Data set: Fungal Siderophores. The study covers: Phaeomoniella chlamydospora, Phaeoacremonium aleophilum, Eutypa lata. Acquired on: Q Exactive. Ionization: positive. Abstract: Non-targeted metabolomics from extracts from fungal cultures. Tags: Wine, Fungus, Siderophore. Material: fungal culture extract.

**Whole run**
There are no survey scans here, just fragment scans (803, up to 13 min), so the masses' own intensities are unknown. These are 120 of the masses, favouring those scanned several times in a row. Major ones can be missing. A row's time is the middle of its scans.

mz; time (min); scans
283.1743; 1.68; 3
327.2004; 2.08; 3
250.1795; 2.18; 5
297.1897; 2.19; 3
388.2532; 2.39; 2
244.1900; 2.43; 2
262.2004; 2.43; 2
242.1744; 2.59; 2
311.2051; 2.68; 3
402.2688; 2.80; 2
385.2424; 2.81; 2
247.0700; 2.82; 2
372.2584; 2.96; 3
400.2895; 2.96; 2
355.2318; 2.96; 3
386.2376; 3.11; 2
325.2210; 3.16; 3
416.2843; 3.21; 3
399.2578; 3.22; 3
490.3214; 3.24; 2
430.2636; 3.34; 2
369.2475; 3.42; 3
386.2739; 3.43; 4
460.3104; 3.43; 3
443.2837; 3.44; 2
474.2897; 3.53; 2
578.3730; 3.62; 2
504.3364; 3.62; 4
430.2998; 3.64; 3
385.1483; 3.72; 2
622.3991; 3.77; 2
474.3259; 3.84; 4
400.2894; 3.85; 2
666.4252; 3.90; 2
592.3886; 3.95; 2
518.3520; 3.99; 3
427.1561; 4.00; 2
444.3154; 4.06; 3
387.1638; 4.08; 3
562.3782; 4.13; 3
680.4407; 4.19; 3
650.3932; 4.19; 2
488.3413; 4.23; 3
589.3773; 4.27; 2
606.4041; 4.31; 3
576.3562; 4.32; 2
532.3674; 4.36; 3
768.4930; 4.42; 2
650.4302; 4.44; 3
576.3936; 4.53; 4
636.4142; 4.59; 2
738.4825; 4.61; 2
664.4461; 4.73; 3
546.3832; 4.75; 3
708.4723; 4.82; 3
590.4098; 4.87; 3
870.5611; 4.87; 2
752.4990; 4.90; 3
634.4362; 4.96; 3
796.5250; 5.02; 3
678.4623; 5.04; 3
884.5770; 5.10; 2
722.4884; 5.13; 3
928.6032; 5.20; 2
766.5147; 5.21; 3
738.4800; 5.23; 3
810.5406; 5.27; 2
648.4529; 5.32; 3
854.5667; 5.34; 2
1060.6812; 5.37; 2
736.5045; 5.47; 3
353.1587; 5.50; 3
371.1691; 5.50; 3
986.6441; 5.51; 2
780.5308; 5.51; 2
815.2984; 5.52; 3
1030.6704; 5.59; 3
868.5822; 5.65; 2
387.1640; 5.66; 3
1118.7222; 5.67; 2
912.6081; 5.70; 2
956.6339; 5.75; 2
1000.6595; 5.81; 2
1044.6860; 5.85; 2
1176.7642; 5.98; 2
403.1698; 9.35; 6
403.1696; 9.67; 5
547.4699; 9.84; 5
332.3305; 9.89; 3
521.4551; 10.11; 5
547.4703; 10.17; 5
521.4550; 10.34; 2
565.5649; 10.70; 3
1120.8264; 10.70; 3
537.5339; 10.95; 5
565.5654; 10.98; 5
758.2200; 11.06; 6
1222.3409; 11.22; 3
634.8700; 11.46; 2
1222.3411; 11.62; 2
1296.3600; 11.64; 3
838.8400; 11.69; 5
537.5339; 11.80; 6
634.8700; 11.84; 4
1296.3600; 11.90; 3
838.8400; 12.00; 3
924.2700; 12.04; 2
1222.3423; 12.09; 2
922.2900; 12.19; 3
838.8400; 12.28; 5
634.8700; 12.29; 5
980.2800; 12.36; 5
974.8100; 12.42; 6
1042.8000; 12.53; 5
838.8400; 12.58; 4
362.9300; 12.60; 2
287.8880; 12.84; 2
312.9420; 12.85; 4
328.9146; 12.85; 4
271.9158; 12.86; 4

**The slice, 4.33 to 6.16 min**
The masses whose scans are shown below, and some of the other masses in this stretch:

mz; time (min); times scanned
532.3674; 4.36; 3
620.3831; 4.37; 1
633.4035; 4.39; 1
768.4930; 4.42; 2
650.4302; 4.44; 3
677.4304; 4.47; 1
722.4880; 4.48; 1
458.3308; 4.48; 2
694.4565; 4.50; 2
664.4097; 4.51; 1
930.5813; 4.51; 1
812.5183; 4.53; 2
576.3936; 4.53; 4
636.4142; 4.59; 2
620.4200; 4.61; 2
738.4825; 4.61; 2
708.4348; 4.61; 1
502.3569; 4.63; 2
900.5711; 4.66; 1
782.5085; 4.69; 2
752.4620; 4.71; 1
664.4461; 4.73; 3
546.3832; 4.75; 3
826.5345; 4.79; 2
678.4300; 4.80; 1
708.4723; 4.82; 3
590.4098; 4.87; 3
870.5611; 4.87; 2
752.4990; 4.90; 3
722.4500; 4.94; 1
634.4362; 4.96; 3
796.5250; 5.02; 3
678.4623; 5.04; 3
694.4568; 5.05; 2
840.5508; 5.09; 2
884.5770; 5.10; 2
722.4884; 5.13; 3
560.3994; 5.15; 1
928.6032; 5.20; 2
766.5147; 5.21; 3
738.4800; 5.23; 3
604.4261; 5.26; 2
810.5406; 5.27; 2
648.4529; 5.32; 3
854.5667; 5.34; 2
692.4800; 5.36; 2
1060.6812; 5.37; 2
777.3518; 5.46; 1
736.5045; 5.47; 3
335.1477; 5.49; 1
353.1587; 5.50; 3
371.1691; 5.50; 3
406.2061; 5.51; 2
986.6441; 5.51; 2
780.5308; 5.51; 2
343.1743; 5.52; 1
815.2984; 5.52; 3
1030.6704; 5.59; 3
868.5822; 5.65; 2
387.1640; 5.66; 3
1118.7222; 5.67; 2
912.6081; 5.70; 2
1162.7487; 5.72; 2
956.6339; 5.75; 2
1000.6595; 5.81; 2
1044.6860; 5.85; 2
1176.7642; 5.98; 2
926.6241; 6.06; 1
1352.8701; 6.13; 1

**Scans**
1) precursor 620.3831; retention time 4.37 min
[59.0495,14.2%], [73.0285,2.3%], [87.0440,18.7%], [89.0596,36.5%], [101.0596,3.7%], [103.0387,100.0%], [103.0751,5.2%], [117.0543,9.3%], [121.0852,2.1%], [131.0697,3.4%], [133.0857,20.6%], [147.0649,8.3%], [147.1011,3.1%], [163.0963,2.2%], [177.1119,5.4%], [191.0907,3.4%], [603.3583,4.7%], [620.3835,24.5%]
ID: Ion C27H58NO14+, likely [M+NH4]+ of C27H54O14; structure open. Confidence 0.99.
Annotated peaks: 59.0495 C3H7O+; 87.0440 C4H7O2+; 89.0596 C4H9O2+; 103.0387 C4H7O3+; 103.0751 C5H11O2+; 117.0543 C5H9O3+; 147.0649 C6H11O4+; 603.3583 C27H55O14+ (loss of NH3); 620.3835 C27H58NO14+ (precursor)

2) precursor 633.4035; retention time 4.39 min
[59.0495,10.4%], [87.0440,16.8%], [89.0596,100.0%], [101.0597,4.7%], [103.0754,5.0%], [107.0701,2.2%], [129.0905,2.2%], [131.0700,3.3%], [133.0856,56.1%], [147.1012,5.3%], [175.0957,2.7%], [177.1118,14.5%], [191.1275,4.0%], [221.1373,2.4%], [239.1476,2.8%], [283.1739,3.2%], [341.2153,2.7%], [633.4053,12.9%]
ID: Ion formula probably C29H61O14+. Confidence 0.72. Likely class: Organooxygen compounds.
Annotated peaks: 59.0495 C3H7O+; 87.0440 C4H7O2+; 89.0596 C4H9O2+; 101.0597 C5H9O2+; 103.0754 C5H11O2+; 147.1012 C7H15O3+; 191.1275 C9H19O4+; 633.4053 C29H61O14+ (precursor)

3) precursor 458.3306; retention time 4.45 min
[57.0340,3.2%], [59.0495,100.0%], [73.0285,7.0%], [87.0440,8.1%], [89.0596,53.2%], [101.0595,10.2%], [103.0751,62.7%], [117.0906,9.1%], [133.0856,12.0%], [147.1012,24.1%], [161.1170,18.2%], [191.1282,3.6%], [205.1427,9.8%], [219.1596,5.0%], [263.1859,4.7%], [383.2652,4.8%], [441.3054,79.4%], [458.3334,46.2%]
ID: Ion C21H48NO9+, likely [M+NH4]+ of C21H44O9; structure open. Confidence 0.94.
Candidates for C21H44O9 [M+NH4]+, with the chance of each: CCCCOCCOCCOCCOCCOCCOCCOCCOCCOC: 17%; not listed: 83%
Annotated peaks: 59.0495 C3H7O+; 73.0285 C3H5O2+; 87.0440 C4H7O2+; 89.0596 C4H9O2+; 101.0595 C5H9O2+; 103.0751 C5H11O2+; 117.0906 C6H13O2+; 147.1012 C7H15O3+; 161.1170 C8H17O3+; 205.1427 C10H21O4+; 219.1596 C11H23O4+; 383.2652 C18H39O8+ (loss of C3H9NO); 441.3054 C21H45O9+ (loss of NH3); 458.3334 C21H48NO9+ (precursor)

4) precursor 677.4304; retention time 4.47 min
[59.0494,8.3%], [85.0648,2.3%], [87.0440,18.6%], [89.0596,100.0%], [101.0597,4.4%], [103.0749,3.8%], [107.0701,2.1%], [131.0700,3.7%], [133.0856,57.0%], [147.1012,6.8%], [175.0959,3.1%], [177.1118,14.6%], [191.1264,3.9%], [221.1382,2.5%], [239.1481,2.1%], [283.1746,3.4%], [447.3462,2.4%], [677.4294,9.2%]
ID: Ion formula probably C31H65O15+. Confidence 0.69.
Annotated peaks: 59.0494 C3H7O+; 87.0440 C4H7O2+; 89.0596 C4H9O2+; 101.0597 C5H9O2+; 147.1012 C7H15O3+; 677.4294 C31H65O15+ (precursor)

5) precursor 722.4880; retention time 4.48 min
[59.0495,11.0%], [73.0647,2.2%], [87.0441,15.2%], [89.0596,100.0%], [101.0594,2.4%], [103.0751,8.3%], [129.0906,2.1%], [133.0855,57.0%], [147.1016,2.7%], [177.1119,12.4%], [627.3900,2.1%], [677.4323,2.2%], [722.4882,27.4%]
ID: By mass alone: 89.0596 C4H9O2+, 87.0441 C4H7O2+, 59.0495 C3H7O+. Commonly read as 89.0596 (polyethylene glycol unit), though other structures fit. No confident formula. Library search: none.

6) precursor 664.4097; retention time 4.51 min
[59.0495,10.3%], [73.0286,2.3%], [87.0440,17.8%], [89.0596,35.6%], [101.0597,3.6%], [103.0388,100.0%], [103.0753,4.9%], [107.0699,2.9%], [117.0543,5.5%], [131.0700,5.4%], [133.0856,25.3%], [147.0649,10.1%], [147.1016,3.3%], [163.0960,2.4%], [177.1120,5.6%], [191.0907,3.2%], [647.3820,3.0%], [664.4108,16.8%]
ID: Ion C29H62NO15+, likely [M+NH4]+ of C29H58O15; structure open. Confidence 0.99. Likely class: Carboxylic acids and derivatives.
Annotated peaks: 59.0495 C3H7O+; 87.0440 C4H7O2+; 89.0596 C4H9O2+; 103.0388 C4H7O3+; 103.0753 C5H11O2+; 117.0543 C5H9O3+; 131.0700 C6H11O3+; 147.0649 C6H11O4+; 664.4108 C29H62NO15+ (precursor)

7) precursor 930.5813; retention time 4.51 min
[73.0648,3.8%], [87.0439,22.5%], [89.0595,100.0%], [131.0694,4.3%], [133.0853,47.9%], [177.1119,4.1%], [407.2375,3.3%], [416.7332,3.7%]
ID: By mass alone: 89.0595 C4H9O2+, 87.0439 C4H7O2+. Commonly read as 89.0595 (polyethylene glycol unit), though other structures fit. No confident formula. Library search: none.

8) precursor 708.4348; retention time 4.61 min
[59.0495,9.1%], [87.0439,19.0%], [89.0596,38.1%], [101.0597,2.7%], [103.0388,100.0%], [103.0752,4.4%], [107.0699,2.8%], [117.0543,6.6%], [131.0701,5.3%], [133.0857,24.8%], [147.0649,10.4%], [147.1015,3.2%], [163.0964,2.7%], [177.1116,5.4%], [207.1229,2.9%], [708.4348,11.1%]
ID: Ion C31H66NO16+, likely [M+NH4]+ of C31H62O16; structure open. Confidence 0.93.
Annotated peaks: 59.0495 C3H7O+; 87.0439 C4H7O2+; 89.0596 C4H9O2+; 103.0388 C4H7O3+; 103.0752 C5H11O2+; 117.0543 C5H9O3+; 131.0701 C6H11O3+; 147.0649 C6H11O4+; 708.4348 C31H66NO16+ (precursor)

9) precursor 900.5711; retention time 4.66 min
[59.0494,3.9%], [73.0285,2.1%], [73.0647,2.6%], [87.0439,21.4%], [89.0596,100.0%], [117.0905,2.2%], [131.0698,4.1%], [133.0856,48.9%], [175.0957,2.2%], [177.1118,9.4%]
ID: Ion formula probably C40H86NO20+. Confidence 0.51.
Annotated peaks: 87.0439 C4H7O2+; 89.0596 C4H9O2+; 131.0698 C6H11O3+

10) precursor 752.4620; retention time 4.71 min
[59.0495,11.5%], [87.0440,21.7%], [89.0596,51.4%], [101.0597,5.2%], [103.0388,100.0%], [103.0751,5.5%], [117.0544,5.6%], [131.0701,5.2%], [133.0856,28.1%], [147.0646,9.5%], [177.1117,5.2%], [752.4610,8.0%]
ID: Ion C33H70NO17+, likely [M+NH4]+ of C33H66O17; structure open. Confidence 0.99.
Annotated peaks: 59.0495 C3H7O+; 87.0440 C4H7O2+; 89.0596 C4H9O2+; 101.0597 C5H9O2+; 103.0388 C4H7O3+; 103.0751 C5H11O2+; 117.0544 C5H9O3+; 131.0701 C6H11O3+; 147.0646 C6H11O4+; 752.4610 C33H70NO17+ (precursor)

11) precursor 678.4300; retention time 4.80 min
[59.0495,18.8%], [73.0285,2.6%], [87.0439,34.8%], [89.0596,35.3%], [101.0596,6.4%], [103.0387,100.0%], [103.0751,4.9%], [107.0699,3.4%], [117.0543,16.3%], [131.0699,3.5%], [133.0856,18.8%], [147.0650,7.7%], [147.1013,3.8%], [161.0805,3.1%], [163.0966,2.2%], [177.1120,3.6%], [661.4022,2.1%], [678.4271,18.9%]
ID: Ion C30H64NO15+, likely [M+NH4]+ of C30H60O15; structure open. Confidence 0.99.
Candidates for C30H60O15 [M+NH4]+, with the chance of each: CC(C)(C)OC(=O)COCCOCCOCCOCCOCCOCCOCCOCCOCCOCCOCCOCCO: 16%; COC(=O)COCCOCCOCCOCCOCCOCCOCCOCCOCCOCCOCCOCCOC(C)C: 8%; not listed: 76%
Annotated peaks: 59.0495 C3H7O+; 87.0439 C4H7O2+; 89.0596 C4H9O2+; 101.0596 C5H9O2+; 103.0387 C4H7O3+; 103.0751 C5H11O2+; 117.0543 C5H9O3+; 147.0650 C6H11O4+; 678.4271 C30H64NO15+ (precursor)

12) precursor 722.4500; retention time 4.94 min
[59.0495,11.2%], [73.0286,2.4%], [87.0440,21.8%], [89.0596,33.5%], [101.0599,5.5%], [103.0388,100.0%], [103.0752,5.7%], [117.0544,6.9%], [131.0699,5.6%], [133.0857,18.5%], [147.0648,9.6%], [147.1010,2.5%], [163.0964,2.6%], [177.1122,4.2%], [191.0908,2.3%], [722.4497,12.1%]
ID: Ion C32H68NO16+, likely [M+NH4]+ of C32H64O16; structure open. Confidence 0.95.
Candidates for C32H64O16 [M+NH4]+, with the chance of each: CC(C)(C)OC(=O)COCCOCCOCCOCCOCCOCCOCCOCCOCCOCCOCCOCCOCCO: 48%; not listed: 52%
Annotated peaks: 59.0495 C3H7O+; 87.0440 C4H7O2+; 89.0596 C4H9O2+; 101.0599 C5H9O2+; 103.0388 C4H7O3+; 103.0752 C5H11O2+; 117.0544 C5H9O3+; 131.0699 C6H11O3+; 147.0648 C6H11O4+; 722.4497 C32H68NO16+ (precursor)

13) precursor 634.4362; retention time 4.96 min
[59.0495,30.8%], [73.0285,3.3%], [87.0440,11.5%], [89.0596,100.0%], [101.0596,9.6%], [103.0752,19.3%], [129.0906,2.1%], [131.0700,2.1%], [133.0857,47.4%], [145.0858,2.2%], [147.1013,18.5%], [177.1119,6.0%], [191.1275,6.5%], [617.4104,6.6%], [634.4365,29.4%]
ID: Ion C29H64NO13+, likely [M+NH4]+ of C29H60O13; structure open. Confidence 0.95.
Annotated peaks: 59.0495 C3H7O+; 87.0440 C4H7O2+; 89.0596 C4H9O2+; 101.0596 C5H9O2+; 103.0752 C5H11O2+; 147.1013 C7H15O3+; 191.1275 C9H19O4+; 617.4104 C29H61O13+ (loss of NH3); 634.4365 C29H64NO13+ (precursor)

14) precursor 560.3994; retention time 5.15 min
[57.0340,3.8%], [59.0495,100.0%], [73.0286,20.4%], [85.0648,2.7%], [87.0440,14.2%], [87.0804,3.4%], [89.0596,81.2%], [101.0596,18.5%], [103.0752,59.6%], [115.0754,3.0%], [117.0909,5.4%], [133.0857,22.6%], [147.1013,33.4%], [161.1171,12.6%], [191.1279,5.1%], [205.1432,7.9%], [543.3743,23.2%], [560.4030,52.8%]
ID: Ion C26H58NO11+, likely [M+NH4]+ of C26H54O11; structure open. Confidence 0.95.
Annotated peaks: 59.0495 C3H7O+; 73.0286 C3H5O2+; 87.0440 C4H7O2+; 89.0596 C4H9O2+; 101.0596 C5H9O2+; 103.0752 C5H11O2+; 117.0909 C6H13O2+; 147.1013 C7H15O3+; 161.1171 C8H17O3+; 191.1279 C9H19O4+; 205.1432 C10H21O4+; 543.3743 C26H55O11+ (loss of NH3); 560.4030 C26H58NO11+ (precursor)

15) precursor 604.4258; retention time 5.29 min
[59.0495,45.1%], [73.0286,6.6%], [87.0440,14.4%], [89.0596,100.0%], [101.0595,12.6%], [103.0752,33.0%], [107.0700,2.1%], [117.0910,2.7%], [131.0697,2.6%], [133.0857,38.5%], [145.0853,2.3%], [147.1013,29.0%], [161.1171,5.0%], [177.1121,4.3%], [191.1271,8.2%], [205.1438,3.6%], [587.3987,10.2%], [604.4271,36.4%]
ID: Ion C28H62NO12+, likely [M+NH4]+ of C28H58O12; structure open. Confidence 0.94.
Annotated peaks: 59.0495 C3H7O+; 73.0286 C3H5O2+; 87.0440 C4H7O2+; 89.0596 C4H9O2+; 101.0595 C5H9O2+; 103.0752 C5H11O2+; 147.1013 C7H15O3+; 161.1171 C8H17O3+; 191.1271 C9H19O4+; 587.3987 C28H59O12+ (loss of NH3); 604.4271 C28H62NO12+ (precursor)

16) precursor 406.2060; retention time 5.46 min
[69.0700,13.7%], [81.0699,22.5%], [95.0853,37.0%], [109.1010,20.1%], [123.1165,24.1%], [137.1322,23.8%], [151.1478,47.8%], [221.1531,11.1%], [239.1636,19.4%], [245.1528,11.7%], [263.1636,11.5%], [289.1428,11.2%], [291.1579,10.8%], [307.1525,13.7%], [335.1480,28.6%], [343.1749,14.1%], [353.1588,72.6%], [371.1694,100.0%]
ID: Ion C18H32NO9+, likely [M+NH4]+ of C18H28O9; structure open. Confidence 0.99.
Annotated peaks: 69.0700 C5H9+; 81.0699 C6H9+; 95.0853 C7H11+; 109.1010 C8H13+; 123.1165 C9H15+; 137.1322 C10H17+; 151.1478 C11H19+; 221.1531 C14H21O2+ (loss of C4H11NO7); 239.1636 C14H23O3+ (loss of C4H9NO6); 245.1528 C16H21O2+; 263.1636 C16H23O3+; 289.1428 C17H21O4+; 291.1579 C17H23O4+; 307.1525 C17H23O5+; 335.1480 C18H23O6+; 343.1749 C17H27O7+ (loss of CH5NO2); 353.1588 C18H25O7+ (loss of 2 H2O + NH3); 371.1694 C18H27O8+ (loss of H2O + NH3)

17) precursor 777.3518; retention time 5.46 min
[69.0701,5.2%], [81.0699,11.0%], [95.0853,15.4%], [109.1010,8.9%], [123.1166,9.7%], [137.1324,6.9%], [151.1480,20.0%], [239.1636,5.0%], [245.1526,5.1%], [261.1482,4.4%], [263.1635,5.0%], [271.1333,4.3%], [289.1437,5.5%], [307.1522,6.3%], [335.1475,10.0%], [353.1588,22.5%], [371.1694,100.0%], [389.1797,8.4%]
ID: Comes out with scan 16, and the two masses fit one molecule, C18H28O9, as [M+NH4]+ there and [2M+H]+ here. The ion is then C36H57O18+.
Annotated peaks: 69.0701 C5H9+; 81.0699 C6H9+; 95.0853 C7H11+; 109.1010 C8H13+; 123.1166 C9H15+; 137.1324 C10H17+; 151.1480 C11H19+; 239.1636 C14H23O3+; 245.1526 C16H21O2+; 261.1482 C16H21O3+; 263.1635 C16H23O3+; 271.1333 C17H19O3+; 289.1437 C17H21O4+; 307.1522 C17H23O5+; 335.1475 C18H23O6+; 353.1588 C18H25O7+; 371.1694 C18H27O8+; 389.1797 C18H29O9+

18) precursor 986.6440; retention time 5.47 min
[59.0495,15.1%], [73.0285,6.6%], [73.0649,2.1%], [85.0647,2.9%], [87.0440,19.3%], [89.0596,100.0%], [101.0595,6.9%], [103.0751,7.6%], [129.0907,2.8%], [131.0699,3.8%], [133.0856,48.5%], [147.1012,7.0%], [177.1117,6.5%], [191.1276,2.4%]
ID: By mass alone: 89.0596 C4H9O2+, 87.0440 C4H7O2+, 73.0285 C3H5O2+, 59.0495 C3H7O+. Commonly read as 89.0596 (polyethylene glycol unit), though other structures fit. No confident formula. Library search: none.

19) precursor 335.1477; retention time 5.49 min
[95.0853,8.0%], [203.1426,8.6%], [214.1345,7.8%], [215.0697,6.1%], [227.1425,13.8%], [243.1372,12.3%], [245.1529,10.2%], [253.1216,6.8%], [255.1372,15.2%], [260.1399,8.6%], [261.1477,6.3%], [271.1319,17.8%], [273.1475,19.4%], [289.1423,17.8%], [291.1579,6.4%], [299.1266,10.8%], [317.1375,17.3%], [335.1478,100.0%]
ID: Composition C18H23O6+; not identified further. Confidence 1.00.
Annotated peaks: 95.0853 C7H11+; 203.1426 C14H19O+ (loss of C4H4O5); 215.0697 C13H11O3+ (loss of C5H12O3); 227.1425 C16H19O+ (loss of C2H4O5); 243.1372 C16H19O2+ (loss of C2H4O4); 245.1529 C16H21O2+ (loss of C2H2O4); 253.1216 C17H17O2+; 255.1372 C17H19O2+ (loss of CH4O4); 261.1477 C16H21O3+ (loss of C2H2O3); 271.1319 C17H19O3+ (loss of CH2O2 + H2O); 273.1475 C17H21O3+ (loss of CH2O3); 289.1423 C17H21O4+ (loss of CH2O2); 291.1579 C17H23O4+ (loss of CO2); 299.1266 C18H19O4+ (loss of 2 H2O); 317.1375 C18H21O5+ (loss of H2O); 335.1478 C18H23O6+ (precursor)

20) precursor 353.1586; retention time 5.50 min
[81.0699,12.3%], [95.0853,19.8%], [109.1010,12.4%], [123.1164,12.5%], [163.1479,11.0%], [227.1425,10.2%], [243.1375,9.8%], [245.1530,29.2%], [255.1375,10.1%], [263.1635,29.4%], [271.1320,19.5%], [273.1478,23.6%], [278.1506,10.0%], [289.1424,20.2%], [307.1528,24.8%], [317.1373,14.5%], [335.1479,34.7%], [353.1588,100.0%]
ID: Elutes with scan 16, and the two masses fit one molecule, C18H28O9, as [M+NH4]+ there and [M+H-2H2O]+ here. That would make the ion C18H25O7+.
Annotated peaks: 81.0699 C6H9+; 95.0853 C7H11+; 109.1010 C8H13+; 123.1164 C9H15+; 163.1479 C12H19+ (loss of C6H6O7); 227.1425 C16H19O+ (loss of C2H6O6); 243.1375 C16H19O2+ (loss of C2H6O5); 245.1530 C16H21O2+ (loss of C2H4O5); 255.1375 C17H19O2+; 263.1635 C16H23O3+ (loss of C2H2O4); 271.1320 C17H19O3+; 273.1478 C17H21O3+ (loss of CH4O4); 289.1424 C17H21O4+ (loss of CH2O2 + H2O); 307.1528 C17H23O5+ (loss of CH2O2); 317.1373 C18H21O5+ (loss of 2 H2O); 335.1479 C18H23O6+ (loss of H2O); 353.1588 C18H25O7+ (precursor)

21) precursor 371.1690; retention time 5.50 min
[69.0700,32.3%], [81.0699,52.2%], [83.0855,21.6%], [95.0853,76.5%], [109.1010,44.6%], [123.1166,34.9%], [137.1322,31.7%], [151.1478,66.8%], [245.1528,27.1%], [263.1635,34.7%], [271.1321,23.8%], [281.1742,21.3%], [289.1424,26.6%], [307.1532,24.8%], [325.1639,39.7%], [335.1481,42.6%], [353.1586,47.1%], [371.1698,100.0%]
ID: Appears at about the same time as scan 16, and the two masses fit one molecule, C18H28O9, as [M+NH4]+ there and [M+H-H2O]+ here. Without that clue: [M+H]+ of C18H26O8; a weak lead is C=CCCCCCCCCC1CC2(OC(=O)C(O)C2(O)C(=O)O)C(=O)O1 or something close to it. Confidence 0.56.
Annotated peaks: 69.0700 C5H9+; 81.0699 C6H9+; 83.0855 C6H11+; 95.0853 C7H11+; 109.1010 C8H13+; 123.1166 C9H15+; 137.1322 C10H17+; 151.1478 C11H19+; 245.1528 C16H21O2+ (loss of C2H6O6); 263.1635 C16H23O3+ (loss of C2H4O5); 271.1321 C17H19O3+; 281.1742 C16H25O4+ (loss of C2H2O4); 289.1424 C17H21O4+; 307.1532 C17H23O5+ (loss of CH2O2 + H2O); 325.1639 C17H25O6+ (loss of CH2O2); 335.1481 C18H23O6+ (loss of 2 H2O); 353.1586 C18H25O7+ (loss of H2O); 371.1698 C18H27O8+ (precursor)

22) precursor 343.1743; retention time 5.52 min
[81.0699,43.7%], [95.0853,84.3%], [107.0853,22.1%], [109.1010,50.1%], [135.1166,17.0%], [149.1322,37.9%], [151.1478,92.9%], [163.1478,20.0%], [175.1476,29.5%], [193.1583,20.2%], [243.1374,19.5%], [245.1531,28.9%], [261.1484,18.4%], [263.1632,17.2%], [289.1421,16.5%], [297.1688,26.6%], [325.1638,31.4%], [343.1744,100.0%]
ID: Ion C17H27O7+, likely [M+H]+ of C17H26O7; structure open. Confidence 0.77.
Annotated peaks: 81.0699 C6H9+; 95.0853 C7H11+; 107.0853 C8H11+; 109.1010 C8H13+; 135.1166 C10H15+; 149.1322 C11H17+ (loss of C6H10O7); 151.1478 C11H19+ (loss of C6H8O7); 163.1478 C12H19+ (loss of C5H8O7); 175.1476 C13H19+ (loss of C4H8O7); 193.1583 C13H21O+ (loss of C4H6O6); 243.1374 C16H19O2+; 245.1531 C16H21O2+; 261.1484 C16H21O3+; 263.1632 C16H23O3+ (loss of CH4O4); 289.1421 C17H21O4+ (loss of 3 H2O); 297.1688 C16H25O5+ (loss of CH2O2); 325.1638 C17H25O6+ (loss of H2O); 343.1744 C17H27O7+ (precursor)

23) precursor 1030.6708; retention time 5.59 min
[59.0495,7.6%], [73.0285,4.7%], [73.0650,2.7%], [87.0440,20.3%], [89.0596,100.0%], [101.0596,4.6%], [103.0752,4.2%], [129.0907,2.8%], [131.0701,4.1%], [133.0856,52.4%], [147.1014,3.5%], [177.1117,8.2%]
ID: By mass alone: 89.0596 C4H9O2+, 87.0440 C4H7O2+, 59.0495 C3H7O+. Commonly read as 89.0596 (polyethylene glycol unit), though other structures fit. No confident formula. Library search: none.

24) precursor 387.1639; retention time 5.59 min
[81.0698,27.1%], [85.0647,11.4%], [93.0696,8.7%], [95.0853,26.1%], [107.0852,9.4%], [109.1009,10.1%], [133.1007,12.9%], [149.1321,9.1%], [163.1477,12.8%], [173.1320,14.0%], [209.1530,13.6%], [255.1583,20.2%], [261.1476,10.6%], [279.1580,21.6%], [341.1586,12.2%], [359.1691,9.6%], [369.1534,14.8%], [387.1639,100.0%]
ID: Ion formula probably C18H27O9+. Confidence 0.89.
Annotated peaks: 81.0698 C6H9+; 85.0647 C5H9O+; 93.0696 C7H9+; 95.0853 C7H11+; 107.0852 C8H11+; 109.1009 C8H13+; 149.1321 C11H17+; 163.1477 C12H19+; 173.1320 C13H17+; 209.1530 C13H21O2+ (loss of C5H6O7); 255.1583 C14H23O4+ (loss of C4H4O5); 261.1476 C16H21O3+ (loss of C2H6O6); 279.1580 C16H23O4+ (loss of C2H4O5); 341.1586 C17H25O7+ (loss of CH2O2); 359.1691 C17H27O8+ (loss of CO); 369.1534 C18H25O8+ (loss of H2O); 387.1639 C18H27O9+ (precursor)

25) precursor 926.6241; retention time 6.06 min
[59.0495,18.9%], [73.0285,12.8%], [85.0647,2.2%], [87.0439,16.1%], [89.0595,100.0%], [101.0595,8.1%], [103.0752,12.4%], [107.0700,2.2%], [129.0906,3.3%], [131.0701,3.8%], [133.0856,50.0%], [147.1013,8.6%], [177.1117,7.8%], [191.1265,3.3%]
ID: By mass alone: 89.0595 C4H9O2+, 87.0439 C4H7O2+, 73.0285 C3H5O2+, 59.0495 C3H7O+. Commonly read as 89.0595 (polyethylene glycol unit), though other structures fit. No confident formula. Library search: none.

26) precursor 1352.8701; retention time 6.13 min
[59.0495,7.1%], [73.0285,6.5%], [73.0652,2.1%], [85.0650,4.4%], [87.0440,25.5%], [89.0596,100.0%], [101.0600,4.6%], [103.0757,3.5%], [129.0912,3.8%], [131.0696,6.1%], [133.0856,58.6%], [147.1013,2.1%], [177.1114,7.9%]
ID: By mass alone: 89.0596 C4H9O2+, 87.0440 C4H7O2+, 73.0285 C3H5O2+, 59.0495 C3H7O+. Commonly read as 89.0596 (polyethylene glycol unit), though other structures fit. No confident formula. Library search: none.

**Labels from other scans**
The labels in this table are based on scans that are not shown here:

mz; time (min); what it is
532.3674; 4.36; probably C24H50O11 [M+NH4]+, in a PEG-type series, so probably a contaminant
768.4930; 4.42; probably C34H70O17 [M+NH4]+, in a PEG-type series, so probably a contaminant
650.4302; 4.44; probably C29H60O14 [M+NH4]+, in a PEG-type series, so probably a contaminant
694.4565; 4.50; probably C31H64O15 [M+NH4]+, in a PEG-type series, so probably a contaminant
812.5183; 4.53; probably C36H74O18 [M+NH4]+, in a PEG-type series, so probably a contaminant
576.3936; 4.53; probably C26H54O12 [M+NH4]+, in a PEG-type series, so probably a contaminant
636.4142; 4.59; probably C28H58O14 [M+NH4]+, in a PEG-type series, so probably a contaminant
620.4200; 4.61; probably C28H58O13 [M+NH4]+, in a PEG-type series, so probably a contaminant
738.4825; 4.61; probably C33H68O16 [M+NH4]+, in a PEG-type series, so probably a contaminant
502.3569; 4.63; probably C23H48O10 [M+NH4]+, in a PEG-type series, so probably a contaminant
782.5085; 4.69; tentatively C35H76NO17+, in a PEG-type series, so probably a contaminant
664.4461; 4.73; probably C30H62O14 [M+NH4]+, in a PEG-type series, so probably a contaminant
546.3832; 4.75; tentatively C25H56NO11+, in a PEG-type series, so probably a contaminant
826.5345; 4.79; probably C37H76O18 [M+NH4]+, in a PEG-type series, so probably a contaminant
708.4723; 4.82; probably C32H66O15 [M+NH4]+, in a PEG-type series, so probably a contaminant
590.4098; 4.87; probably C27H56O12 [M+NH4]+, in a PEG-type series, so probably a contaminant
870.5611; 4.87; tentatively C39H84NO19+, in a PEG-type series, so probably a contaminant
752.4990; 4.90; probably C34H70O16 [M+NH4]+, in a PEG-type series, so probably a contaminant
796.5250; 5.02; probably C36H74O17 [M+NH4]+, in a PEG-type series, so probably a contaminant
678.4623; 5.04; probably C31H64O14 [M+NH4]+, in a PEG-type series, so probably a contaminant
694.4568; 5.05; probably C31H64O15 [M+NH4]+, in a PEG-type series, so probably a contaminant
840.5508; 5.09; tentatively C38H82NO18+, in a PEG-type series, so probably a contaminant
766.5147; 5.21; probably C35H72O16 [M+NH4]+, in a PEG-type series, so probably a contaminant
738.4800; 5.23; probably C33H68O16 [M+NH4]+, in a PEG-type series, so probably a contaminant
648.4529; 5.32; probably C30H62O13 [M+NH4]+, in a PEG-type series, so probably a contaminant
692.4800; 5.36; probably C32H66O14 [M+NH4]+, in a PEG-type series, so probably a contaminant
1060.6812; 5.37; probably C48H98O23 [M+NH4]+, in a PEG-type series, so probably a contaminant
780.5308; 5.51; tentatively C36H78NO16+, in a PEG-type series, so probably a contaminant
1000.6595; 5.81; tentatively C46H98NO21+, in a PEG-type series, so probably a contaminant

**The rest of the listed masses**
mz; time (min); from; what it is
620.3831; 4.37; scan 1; probably C27H54O14 [M+NH4]+, in a PEG-type series, so probably a contaminant
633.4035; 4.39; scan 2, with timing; probably [M+H]+ of the molecule that gives 650.4302 (C29H60O14), in a PEG-type series, so probably a contaminant
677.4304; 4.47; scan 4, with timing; probably [M+H]+ of the molecule that gives 694.4565 (C31H64O15), in a PEG-type series, so probably a contaminant
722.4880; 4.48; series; likely a PEG-type polymer or detergent, in a series 44.026 Da apart in neutral mass
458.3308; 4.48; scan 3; probably C21H44O9 [M+NH4]+, in a PEG-type series, so probably a contaminant
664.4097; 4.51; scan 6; probably C29H58O15 [M+NH4]+, in a PEG-type series, so probably a contaminant
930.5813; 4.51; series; likely a PEG-type polymer or detergent, in a series 44.026 Da apart in neutral mass
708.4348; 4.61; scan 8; probably C31H62O16 [M+NH4]+, in a PEG-type series, so probably a contaminant
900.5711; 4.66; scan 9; tentatively C40H86NO20+, in a PEG-type series, so probably a contaminant
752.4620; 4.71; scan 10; probably C33H66O17 [M+NH4]+, in a PEG-type series, so probably a contaminant
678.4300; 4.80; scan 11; probably C30H60O15 [M+NH4]+
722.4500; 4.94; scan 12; probably C32H64O16 [M+NH4]+
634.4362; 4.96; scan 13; probably C29H60O13 [M+NH4]+, in a PEG-type series, so probably a contaminant
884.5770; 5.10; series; likely a PEG-type polymer or detergent, in a series 44.026 Da apart in neutral mass
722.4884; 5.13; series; likely a PEG-type polymer or detergent, in a series 44.026 Da apart in neutral mass
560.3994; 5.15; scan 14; probably C26H54O11 [M+NH4]+, in a PEG-type series, so probably a contaminant
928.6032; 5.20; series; likely a PEG-type polymer or detergent, in a series 44.026 Da apart in neutral mass
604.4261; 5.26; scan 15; probably C28H58O12 [M+NH4]+, in a PEG-type series, so probably a contaminant
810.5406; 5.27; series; likely a PEG-type polymer or detergent, in a series 44.026 Da apart in neutral mass
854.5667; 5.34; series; likely a PEG-type polymer or detergent, in a series 44.026 Da apart in neutral mass
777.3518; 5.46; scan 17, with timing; probably [2M+H]+ of the molecule that gives 406.2061 (C18H28O9)
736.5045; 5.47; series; likely a PEG-type polymer or detergent, in a series 44.026 Da apart in neutral mass
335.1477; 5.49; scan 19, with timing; probably [M+H-2H2O]+ of the molecule that gives 371.1691 (C18H26O8)
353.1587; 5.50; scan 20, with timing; probably [M+H-H2O]+ of the molecule that gives 371.1691 (C18H26O8)
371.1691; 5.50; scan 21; tentatively C=CCCCCCCCCC1CC2(OC(=O)C(O)C2(O)C(=O)O)C(=O)O1 or an isomer, C18H26O8 [M+H]+
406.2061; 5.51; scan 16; probably C18H28O9 [M+NH4]+
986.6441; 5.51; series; likely a PEG-type polymer or detergent, in a series 44.026 Da apart in neutral mass
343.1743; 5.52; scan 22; probably C17H26O7 [M+H]+
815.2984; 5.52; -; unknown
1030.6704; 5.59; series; likely a PEG-type polymer or detergent, in a series 44.026 Da apart in neutral mass
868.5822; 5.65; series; likely a PEG-type polymer or detergent, in a series 44.026 Da apart in neutral mass
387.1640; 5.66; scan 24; tentatively C18H27O9+
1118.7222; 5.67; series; likely a PEG-type polymer or detergent, in a series 44.026 Da apart in neutral mass
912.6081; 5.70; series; likely a PEG-type polymer or detergent, in a series 44.026 Da apart in neutral mass
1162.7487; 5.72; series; likely a PEG-type polymer or detergent, in a series 44.026 Da apart in neutral mass
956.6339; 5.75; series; likely a PEG-type polymer or detergent, in a series 44.026 Da apart in neutral mass
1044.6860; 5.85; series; likely a PEG-type polymer or detergent, in a series 44.026 Da apart in neutral mass
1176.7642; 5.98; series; likely a PEG-type polymer or detergent, in a series 44.026 Da apart in neutral mass
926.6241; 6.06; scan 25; unknown
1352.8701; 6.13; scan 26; unknown

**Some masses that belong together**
- At 4.44 min, 2 masses probably come from one molecule, C29H60O14, in a PEG-type series, so probably a contaminant: 650.4302 [M+NH4]+ and 633.4035 [M+H]+.
- At 4.50 min, 2 masses probably come from one molecule, C31H64O15, in a PEG-type series, so probably a contaminant: 694.4565 [M+NH4]+ and 677.4304 [M+H]+.
- At 5.50 min, 3 masses probably come from one molecule, tentatively C=CCCCCCCCCC1CC2(OC(=O)C(O)C2(O)C(=O)O)C(=O)O1 or an isomer (C18H26O8): 371.1691 [M+H]+, 353.1587 [M+H-H2O]+ and 335.1477 [M+H-2H2O]+.
- At 5.51 min, 2 masses probably come from one molecule, C18H28O9: 406.2061 [M+NH4]+ and 777.3518 [2M+H]+.